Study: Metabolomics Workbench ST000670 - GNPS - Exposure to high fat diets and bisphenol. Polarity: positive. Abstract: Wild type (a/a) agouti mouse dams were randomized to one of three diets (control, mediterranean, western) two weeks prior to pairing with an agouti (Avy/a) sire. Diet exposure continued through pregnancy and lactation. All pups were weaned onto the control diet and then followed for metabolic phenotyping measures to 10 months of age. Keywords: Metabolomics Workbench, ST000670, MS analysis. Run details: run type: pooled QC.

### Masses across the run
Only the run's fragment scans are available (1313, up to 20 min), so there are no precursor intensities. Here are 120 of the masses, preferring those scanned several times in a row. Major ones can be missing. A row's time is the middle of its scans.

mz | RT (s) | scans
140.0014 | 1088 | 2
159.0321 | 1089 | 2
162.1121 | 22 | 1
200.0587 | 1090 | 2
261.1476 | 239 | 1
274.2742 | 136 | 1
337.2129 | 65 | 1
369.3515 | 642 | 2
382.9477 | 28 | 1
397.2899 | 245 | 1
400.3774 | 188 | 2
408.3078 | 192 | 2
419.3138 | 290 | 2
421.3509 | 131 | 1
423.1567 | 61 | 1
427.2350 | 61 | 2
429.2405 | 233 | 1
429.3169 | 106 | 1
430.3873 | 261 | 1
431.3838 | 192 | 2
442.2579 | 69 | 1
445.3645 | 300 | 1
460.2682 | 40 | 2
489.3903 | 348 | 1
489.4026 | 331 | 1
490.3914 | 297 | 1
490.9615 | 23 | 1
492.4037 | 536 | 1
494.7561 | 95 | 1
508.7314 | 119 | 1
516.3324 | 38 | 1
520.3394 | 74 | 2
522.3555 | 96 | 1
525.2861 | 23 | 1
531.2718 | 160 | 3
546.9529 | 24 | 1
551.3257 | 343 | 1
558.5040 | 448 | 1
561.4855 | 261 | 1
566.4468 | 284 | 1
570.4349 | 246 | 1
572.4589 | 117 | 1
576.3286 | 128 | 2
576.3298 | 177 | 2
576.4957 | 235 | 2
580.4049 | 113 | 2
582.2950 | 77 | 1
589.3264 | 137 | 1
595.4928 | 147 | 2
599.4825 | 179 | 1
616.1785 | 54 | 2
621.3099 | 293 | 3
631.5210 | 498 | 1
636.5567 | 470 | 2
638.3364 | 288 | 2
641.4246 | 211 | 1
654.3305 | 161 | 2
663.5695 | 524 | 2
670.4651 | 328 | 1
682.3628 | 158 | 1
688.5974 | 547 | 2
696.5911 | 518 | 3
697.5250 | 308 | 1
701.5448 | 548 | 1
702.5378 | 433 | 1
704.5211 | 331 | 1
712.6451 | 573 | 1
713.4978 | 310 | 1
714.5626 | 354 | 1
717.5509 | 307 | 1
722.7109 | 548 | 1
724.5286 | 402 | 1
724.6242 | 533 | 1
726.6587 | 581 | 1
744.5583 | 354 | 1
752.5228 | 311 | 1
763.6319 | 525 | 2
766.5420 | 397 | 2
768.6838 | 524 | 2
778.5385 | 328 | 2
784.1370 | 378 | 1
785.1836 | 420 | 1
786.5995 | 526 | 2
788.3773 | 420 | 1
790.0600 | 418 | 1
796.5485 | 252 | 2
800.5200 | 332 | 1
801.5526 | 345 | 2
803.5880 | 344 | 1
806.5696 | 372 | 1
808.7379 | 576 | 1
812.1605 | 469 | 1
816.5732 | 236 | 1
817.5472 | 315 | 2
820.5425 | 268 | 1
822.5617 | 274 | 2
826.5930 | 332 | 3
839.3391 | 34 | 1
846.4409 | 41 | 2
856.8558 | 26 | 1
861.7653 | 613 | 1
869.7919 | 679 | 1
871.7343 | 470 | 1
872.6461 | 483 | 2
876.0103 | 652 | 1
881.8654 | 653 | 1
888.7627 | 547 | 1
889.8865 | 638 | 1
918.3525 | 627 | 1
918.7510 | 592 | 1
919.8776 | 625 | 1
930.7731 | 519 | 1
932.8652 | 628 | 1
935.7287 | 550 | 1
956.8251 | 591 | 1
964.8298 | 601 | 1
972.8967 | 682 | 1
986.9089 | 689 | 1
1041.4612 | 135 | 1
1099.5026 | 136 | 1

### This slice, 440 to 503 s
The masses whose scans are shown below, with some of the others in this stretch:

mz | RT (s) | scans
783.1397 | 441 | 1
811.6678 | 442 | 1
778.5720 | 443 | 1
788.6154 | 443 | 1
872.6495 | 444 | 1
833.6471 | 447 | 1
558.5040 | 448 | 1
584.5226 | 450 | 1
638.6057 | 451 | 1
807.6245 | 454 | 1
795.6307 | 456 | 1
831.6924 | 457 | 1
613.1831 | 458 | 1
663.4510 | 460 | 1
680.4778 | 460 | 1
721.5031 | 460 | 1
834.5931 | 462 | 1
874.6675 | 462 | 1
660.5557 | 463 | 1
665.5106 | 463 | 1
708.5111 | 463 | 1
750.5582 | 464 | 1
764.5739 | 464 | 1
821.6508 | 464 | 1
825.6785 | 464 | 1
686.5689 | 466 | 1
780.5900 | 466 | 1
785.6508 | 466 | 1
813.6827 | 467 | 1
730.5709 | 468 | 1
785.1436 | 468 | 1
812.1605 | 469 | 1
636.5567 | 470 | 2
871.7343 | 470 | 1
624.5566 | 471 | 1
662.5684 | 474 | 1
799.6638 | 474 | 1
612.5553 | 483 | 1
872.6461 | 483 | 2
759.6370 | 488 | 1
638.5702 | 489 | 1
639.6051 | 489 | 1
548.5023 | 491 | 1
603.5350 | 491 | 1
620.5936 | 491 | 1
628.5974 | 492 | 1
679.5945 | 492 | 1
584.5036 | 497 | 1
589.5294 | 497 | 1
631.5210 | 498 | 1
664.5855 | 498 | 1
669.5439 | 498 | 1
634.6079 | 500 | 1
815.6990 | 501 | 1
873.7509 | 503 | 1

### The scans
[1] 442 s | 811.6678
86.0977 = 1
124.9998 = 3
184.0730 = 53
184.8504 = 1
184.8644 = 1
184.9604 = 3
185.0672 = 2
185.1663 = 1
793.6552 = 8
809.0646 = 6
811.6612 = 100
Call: Level 3: SM 42:3;O2 | C47H91N2O6P | [M+H]+.
Fragment ions: 124.9998: C2H6O4P+ | 184.0730: C5H15NO4P+ | 793.6552: C47H90N2O5P+ loss of H2O | 811.6612: C47H92N2O6P+ precursor

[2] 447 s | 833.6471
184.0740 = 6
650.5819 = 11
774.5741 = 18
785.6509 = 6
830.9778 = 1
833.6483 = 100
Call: Lipid SM 42:3;O2 (C47H91N2O6P, [M+Na]+); chains and positions are not fixed. Estimated probability 0.95.
Fragment ions: 774.5741: C44H82NNaO6P+ loss of C3H9N | 833.6483: C47H91N2NaO6P+ precursor

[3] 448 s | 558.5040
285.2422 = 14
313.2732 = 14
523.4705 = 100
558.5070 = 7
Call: Best ion formula, uncertain: C33H68NO5+.
Fragment ions: 285.2422: C17H33O3+ | 313.2732: C19H37O3+ | 523.4705: C33H63O4+ loss of H2O + NH3 | 558.5070: C33H68NO5+ precursor

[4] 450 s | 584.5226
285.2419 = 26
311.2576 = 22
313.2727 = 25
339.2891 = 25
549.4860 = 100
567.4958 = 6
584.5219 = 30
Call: diacylglycerol; DG 32:1; C35H66O5; [M+NH4]+.
Fragment ions: 285.2419: C17H33O3+ | 311.2576: C19H35O3+ | 313.2727: C19H37O3+ | 339.2891: C21H39O3+ | 549.4860: C35H65O4+ loss of H2O + NH3 | 567.4958: C35H67O5+ loss of NH3 | 584.5219: C35H70NO5+ precursor

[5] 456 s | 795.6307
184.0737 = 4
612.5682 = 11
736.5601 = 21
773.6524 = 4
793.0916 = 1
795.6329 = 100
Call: C44H89N2NaO6P+; most likely C44H89N2O6P as [M+Na]+. No structure assigned. Estimated probability 0.95. Class: Sphingolipids.
Fragment ions: 736.5601: C41H80NNaO6P+ loss of C3H9N | 795.6329: C44H89N2NaO6P+ precursor

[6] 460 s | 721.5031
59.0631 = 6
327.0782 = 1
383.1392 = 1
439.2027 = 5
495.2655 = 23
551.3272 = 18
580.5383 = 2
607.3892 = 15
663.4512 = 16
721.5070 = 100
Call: Best ion formula, uncertain: C44H70N2O4P+. This ion alone may not settle the call. Estimated probability 0.83.
Fragment ions: 439.2027: C26H32O4P+ | 495.2655: C30H40O4P+ | 551.3272: C34H48O4P+ | 607.3892: C38H56O4P+ | 663.4512: C42H64O4P+ loss of C2H6N2 | 721.5070: C44H70N2O4P+ precursor

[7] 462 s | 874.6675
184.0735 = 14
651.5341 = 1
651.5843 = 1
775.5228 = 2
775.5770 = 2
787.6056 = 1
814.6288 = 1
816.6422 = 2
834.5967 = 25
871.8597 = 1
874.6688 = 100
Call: [M+H]+ of PC O-44:7, C52H92NO7P (rule-based lipid annotation).
Fragment ions: 184.0735: C5H15NO4P+ | 651.5843: C41H80O3P+ | 775.5770: C50H80O4P+ | 874.6688: C52H93NO7P+ precursor

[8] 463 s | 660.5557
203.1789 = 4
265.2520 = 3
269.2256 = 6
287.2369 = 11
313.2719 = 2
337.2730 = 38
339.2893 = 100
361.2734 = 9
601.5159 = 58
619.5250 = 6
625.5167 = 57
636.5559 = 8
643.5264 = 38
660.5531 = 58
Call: Level 3: DG 38:5 | C41H70O5 | [M+NH4]+.
Fragment ions: 269.2256: C20H29+ | 287.2369: C20H31O+ | 337.2730: C21H37O3+ | 339.2893: C21H39O3+ | 361.2734: C23H37O3+ | 601.5159: C39H69O4+ loss of C2H5NO | 625.5167: C41H69O4+ loss of H2O + NH3 | 643.5264: C41H71O5+ loss of NH3 | 660.5531: C41H74NO5+ precursor

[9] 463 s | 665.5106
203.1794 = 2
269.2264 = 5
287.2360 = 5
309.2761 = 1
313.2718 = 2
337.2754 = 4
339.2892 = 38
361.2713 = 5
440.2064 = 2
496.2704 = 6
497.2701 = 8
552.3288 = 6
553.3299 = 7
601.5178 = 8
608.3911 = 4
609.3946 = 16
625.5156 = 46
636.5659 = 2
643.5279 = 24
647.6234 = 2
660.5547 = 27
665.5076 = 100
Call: Elutes with scan 8, and the two masses fit one molecule, C41H70O5, as [M+NH4]+ there and [M+Na]+ here. That would make the ion C41H70NaO5+.

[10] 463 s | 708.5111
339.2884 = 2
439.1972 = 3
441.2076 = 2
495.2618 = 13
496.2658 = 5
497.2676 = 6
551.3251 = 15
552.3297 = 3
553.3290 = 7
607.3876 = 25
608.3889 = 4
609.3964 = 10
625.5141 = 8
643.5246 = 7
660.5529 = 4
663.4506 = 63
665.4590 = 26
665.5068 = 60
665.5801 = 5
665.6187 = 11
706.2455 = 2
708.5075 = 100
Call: Precursor loses HNCO to 665.5068. Ranked ion formulas (unconfirmed): C37H76NO7P2+, score 0.09.

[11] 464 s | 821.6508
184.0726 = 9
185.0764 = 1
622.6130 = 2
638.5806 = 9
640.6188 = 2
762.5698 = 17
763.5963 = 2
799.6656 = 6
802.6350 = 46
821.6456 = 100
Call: Lipid SM 41:2;O2 (C46H91N2O6P, [M+Na]+); chains and positions are not fixed. Estimated probability 0.92.
Fragment ions: 622.6130: C40H80NO3+ | 763.5963: C44H85NaO6P+ loss of C2H6N2 | 821.6456: C46H91N2NaO6P+ precursor

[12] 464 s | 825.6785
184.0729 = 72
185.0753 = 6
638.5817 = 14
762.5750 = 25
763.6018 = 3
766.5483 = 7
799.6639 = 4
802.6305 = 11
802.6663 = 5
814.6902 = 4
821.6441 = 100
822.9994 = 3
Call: Precursor ion composition C48H94N2O6P+; no structure assigned.
Fragment ions: 184.0729: C5H15NO4P+

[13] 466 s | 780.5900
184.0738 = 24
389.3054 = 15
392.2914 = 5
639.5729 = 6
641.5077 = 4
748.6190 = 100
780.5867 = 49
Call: Composition C45H83NO7P+; not identified further. Some main peaks are unassigned, so the spectrum may be mixed.

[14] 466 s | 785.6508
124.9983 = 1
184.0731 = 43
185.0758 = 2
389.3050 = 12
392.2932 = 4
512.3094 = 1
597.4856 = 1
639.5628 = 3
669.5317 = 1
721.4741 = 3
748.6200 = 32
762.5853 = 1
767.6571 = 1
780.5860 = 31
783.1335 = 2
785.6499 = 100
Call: Fragments are those of a sphingomyelin. Mass fits SM 40:2;O2, C45H89N2O6P, as [M+H]+.
Fragment ions: 184.0731: C5H15NO4P+ | 389.3050: C25H41O3+ | 748.6200: C45H85N2O4P+• | 785.6499: C45H90N2O6P+ precursor

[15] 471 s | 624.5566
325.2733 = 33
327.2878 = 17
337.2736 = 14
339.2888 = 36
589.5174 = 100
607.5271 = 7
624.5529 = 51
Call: [M+NH4]+ of DG 35:2, C38H70O5 (rule-based lipid annotation).
Fragment ions: 325.2733: C20H37O3+ | 327.2878: C20H39O3+ | 337.2736: C21H37O3+ | 339.2888: C21H39O3+ | 589.5174: C38H69O4+ loss of H2O + NH3 | 607.5271: C38H71O5+ loss of NH3 | 624.5529: C38H74NO5+ precursor

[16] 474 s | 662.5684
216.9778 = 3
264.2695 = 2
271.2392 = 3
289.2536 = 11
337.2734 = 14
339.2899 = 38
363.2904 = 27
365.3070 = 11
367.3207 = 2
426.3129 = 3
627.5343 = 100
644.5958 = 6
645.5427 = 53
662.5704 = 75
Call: Fragments are those of a diacylglycerol. Mass fits DG 38:4, C41H72O5, as [M+NH4]+.
Fragment ions: 289.2536: C20H33O+ | 337.2734: C21H37O3+ | 339.2899: C21H39O3+ | 363.2904: C23H39O3+ | 365.3070: C23H41O3+ | 627.5343: C41H71O4+ loss of H2O + NH3 | 645.5427: C41H73O5+ loss of NH3 | 662.5704: C41H76NO5+ precursor

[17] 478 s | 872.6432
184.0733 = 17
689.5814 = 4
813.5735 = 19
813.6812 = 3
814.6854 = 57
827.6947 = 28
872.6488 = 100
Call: Composition C50H92NNaO7P+; not identified further.

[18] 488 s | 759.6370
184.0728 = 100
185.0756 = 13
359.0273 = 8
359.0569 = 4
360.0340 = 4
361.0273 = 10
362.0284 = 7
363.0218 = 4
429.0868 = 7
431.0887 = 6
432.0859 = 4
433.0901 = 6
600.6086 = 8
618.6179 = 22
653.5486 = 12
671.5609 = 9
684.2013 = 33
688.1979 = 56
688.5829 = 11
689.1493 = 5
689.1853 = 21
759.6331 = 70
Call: Composition C43H88N2O6P+; not identified further.

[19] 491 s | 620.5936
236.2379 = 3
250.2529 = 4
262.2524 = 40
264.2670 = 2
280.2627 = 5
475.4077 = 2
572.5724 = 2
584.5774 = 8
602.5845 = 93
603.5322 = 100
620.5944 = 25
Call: Composition C40H78NO3+; not identified further. Estimated probability 0.96.
Fragment ions: 262.2524: C18H32N+ | 280.2627: C18H34NO+ | 584.5774: C40H74NO+ loss of 2 H2O | 602.5845: C40H76NO2+ loss of H2O | 620.5944: C40H78NO3+ precursor

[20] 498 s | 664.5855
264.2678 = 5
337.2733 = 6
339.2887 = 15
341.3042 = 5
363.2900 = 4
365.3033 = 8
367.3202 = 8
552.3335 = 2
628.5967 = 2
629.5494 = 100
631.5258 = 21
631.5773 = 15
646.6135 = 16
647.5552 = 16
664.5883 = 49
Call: C41H78NO5+; most likely C41H74O5 as [M+NH4]+. No structure assigned. Estimated probability 0.95. Class: Glycerolipids.
Fragment ions: 264.2678: C18H34N+ | 337.2733: C21H37O3+ | 339.2887: C21H39O3+ | 341.3042: C21H41O3+ | 363.2900: C23H39O3+ | 365.3033: C23H41O3+ | 367.3202: C23H43O3+ | 629.5494: C41H73O4+ loss of H2O + NH3 | 664.5883: C41H78NO5+ precursor

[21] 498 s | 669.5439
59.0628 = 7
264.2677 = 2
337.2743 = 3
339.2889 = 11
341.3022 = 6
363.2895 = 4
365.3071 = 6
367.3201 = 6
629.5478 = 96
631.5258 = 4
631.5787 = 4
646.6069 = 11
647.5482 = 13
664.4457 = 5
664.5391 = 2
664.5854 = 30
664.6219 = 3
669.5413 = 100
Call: Elutes with scan 20, and together they fit one molecule, C41H74O5, as [M+NH4]+ there and [M+Na]+ here. The ion is then C41H74NaO5+.
Fragment ions: 365.3071: C23H41O3+ | 669.5413: C41H74NaO5+ precursor

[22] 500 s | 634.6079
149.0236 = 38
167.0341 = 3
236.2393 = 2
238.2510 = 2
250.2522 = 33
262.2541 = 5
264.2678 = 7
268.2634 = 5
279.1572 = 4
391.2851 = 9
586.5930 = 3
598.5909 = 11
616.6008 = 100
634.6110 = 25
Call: C41H80NO3+; most likely C41H79NO3 as [M+H]+. No structure assigned. Estimated probability 0.97. Class: Sphingolipids.
Fragment ions: 250.2522: C17H32N+ | 262.2541: C18H32N+ | 264.2678: C18H34N+ | 268.2634: C17H34NO+ | 598.5909: C41H76NO+ loss of 2 H2O | 616.6008: C41H78NO2+ loss of H2O | 634.6110: C41H80NO3+ precursor

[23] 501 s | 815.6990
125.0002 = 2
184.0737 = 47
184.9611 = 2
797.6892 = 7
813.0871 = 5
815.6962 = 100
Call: SM 42:1;O2, C47H95N2O6P, [M+H]+; sphingomyelin by its class-specific fragments.
Fragment ions: 125.0002: C2H6O4P+ | 184.0737: C5H15NO4P+ | 797.6892: C47H94N2O5P+ loss of H2O | 815.6962: C47H96N2O6P+ precursor

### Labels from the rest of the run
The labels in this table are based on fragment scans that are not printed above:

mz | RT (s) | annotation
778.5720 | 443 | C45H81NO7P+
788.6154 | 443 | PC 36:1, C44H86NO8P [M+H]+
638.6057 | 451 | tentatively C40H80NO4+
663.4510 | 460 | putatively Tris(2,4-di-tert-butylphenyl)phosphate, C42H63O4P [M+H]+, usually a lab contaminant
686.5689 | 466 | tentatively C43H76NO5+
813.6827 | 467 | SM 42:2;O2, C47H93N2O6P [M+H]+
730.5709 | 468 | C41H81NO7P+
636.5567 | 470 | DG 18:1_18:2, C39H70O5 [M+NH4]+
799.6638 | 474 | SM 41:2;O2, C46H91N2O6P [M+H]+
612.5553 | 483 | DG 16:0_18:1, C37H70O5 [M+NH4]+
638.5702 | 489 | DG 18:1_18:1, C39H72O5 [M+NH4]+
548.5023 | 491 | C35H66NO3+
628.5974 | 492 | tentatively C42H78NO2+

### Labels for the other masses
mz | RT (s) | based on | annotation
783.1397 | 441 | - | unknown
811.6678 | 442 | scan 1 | SM 42:3;O2, C47H91N2O6P [M+H]+
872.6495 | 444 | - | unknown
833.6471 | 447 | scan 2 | SM 42:3;O2, C47H91N2O6P [M+Na]+
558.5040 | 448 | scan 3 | tentatively C33H68NO5+
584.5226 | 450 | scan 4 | DG 32:1, C35H66O5 [M+NH4]+
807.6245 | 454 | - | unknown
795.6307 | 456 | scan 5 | probably C44H89N2O6P [M+Na]+
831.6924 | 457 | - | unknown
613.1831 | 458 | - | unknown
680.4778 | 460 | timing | probably [M+NH4]+ of the molecule that gives 663.4510 (putatively Tris(2,4-di-tert-butylphenyl)phosphate), usually a lab contaminant
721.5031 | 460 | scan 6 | tentatively C44H70N2O4P+
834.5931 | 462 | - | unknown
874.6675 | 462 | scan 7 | PC O-44:7, C52H92NO7P [M+H]+
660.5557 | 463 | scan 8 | DG 38:5, C41H70O5 [M+NH4]+
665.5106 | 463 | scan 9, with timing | probably [M+Na]+ of the molecule that gives 660.5557 (DG 38:5)
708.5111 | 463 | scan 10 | unknown
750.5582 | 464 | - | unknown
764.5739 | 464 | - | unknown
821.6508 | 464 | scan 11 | SM 41:2;O2, C46H91N2O6P [M+Na]+
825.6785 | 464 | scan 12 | C48H94N2O6P+
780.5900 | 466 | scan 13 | probably C45H83NO7P+ (the spectrum may be mixed)
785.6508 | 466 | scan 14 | SM 40:2;O2, C45H89N2O6P [M+H]+
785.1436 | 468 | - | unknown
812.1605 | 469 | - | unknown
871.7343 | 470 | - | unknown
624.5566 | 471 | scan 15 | DG 35:2, C38H70O5 [M+NH4]+
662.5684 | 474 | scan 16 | DG 38:4, C41H72O5 [M+NH4]+
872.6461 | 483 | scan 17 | probably C50H92NNaO7P+
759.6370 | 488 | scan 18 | probably C43H88N2O6P+
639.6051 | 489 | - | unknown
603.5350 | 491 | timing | probably [M+H-H2O]+ of the molecule that gives 638.5702 (DG 18:1_18:1)
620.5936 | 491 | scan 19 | C40H78NO3+
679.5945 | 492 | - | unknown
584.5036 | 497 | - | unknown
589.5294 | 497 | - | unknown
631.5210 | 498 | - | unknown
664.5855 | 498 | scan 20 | probably C41H74O5 [M+NH4]+
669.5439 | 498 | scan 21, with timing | probably [M+Na]+ of the molecule that gives 664.5855 (C41H74O5)
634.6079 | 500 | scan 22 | probably C41H79NO3 [M+H]+
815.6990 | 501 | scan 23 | SM 42:1;O2, C47H95N2O6P [M+H]+
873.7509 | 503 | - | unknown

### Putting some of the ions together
- At 460 s, 2 masses probably come from one molecule, putatively Tris(2,4-di-tert-butylphenyl)phosphate (C42H63O4P), usually a lab contaminant: 663.4510 [M+H]+ and 680.4778 [M+NH4]+.
- At 463 s, 2 masses probably come from one molecule, DG 38:5 (C41H70O5): 660.5557 [M+NH4]+ and 665.5106 [M+Na]+.
- At 489 s, 2 masses probably come from one molecule, DG 18:1_18:1 (C39H72O5): 638.5702 [M+NH4]+ and 603.5350 [M+H-H2O]+.
- At 498 s, 2 masses probably come from one molecule, C41H74O5: 664.5855 [M+NH4]+ and 669.5439 [M+Na]+.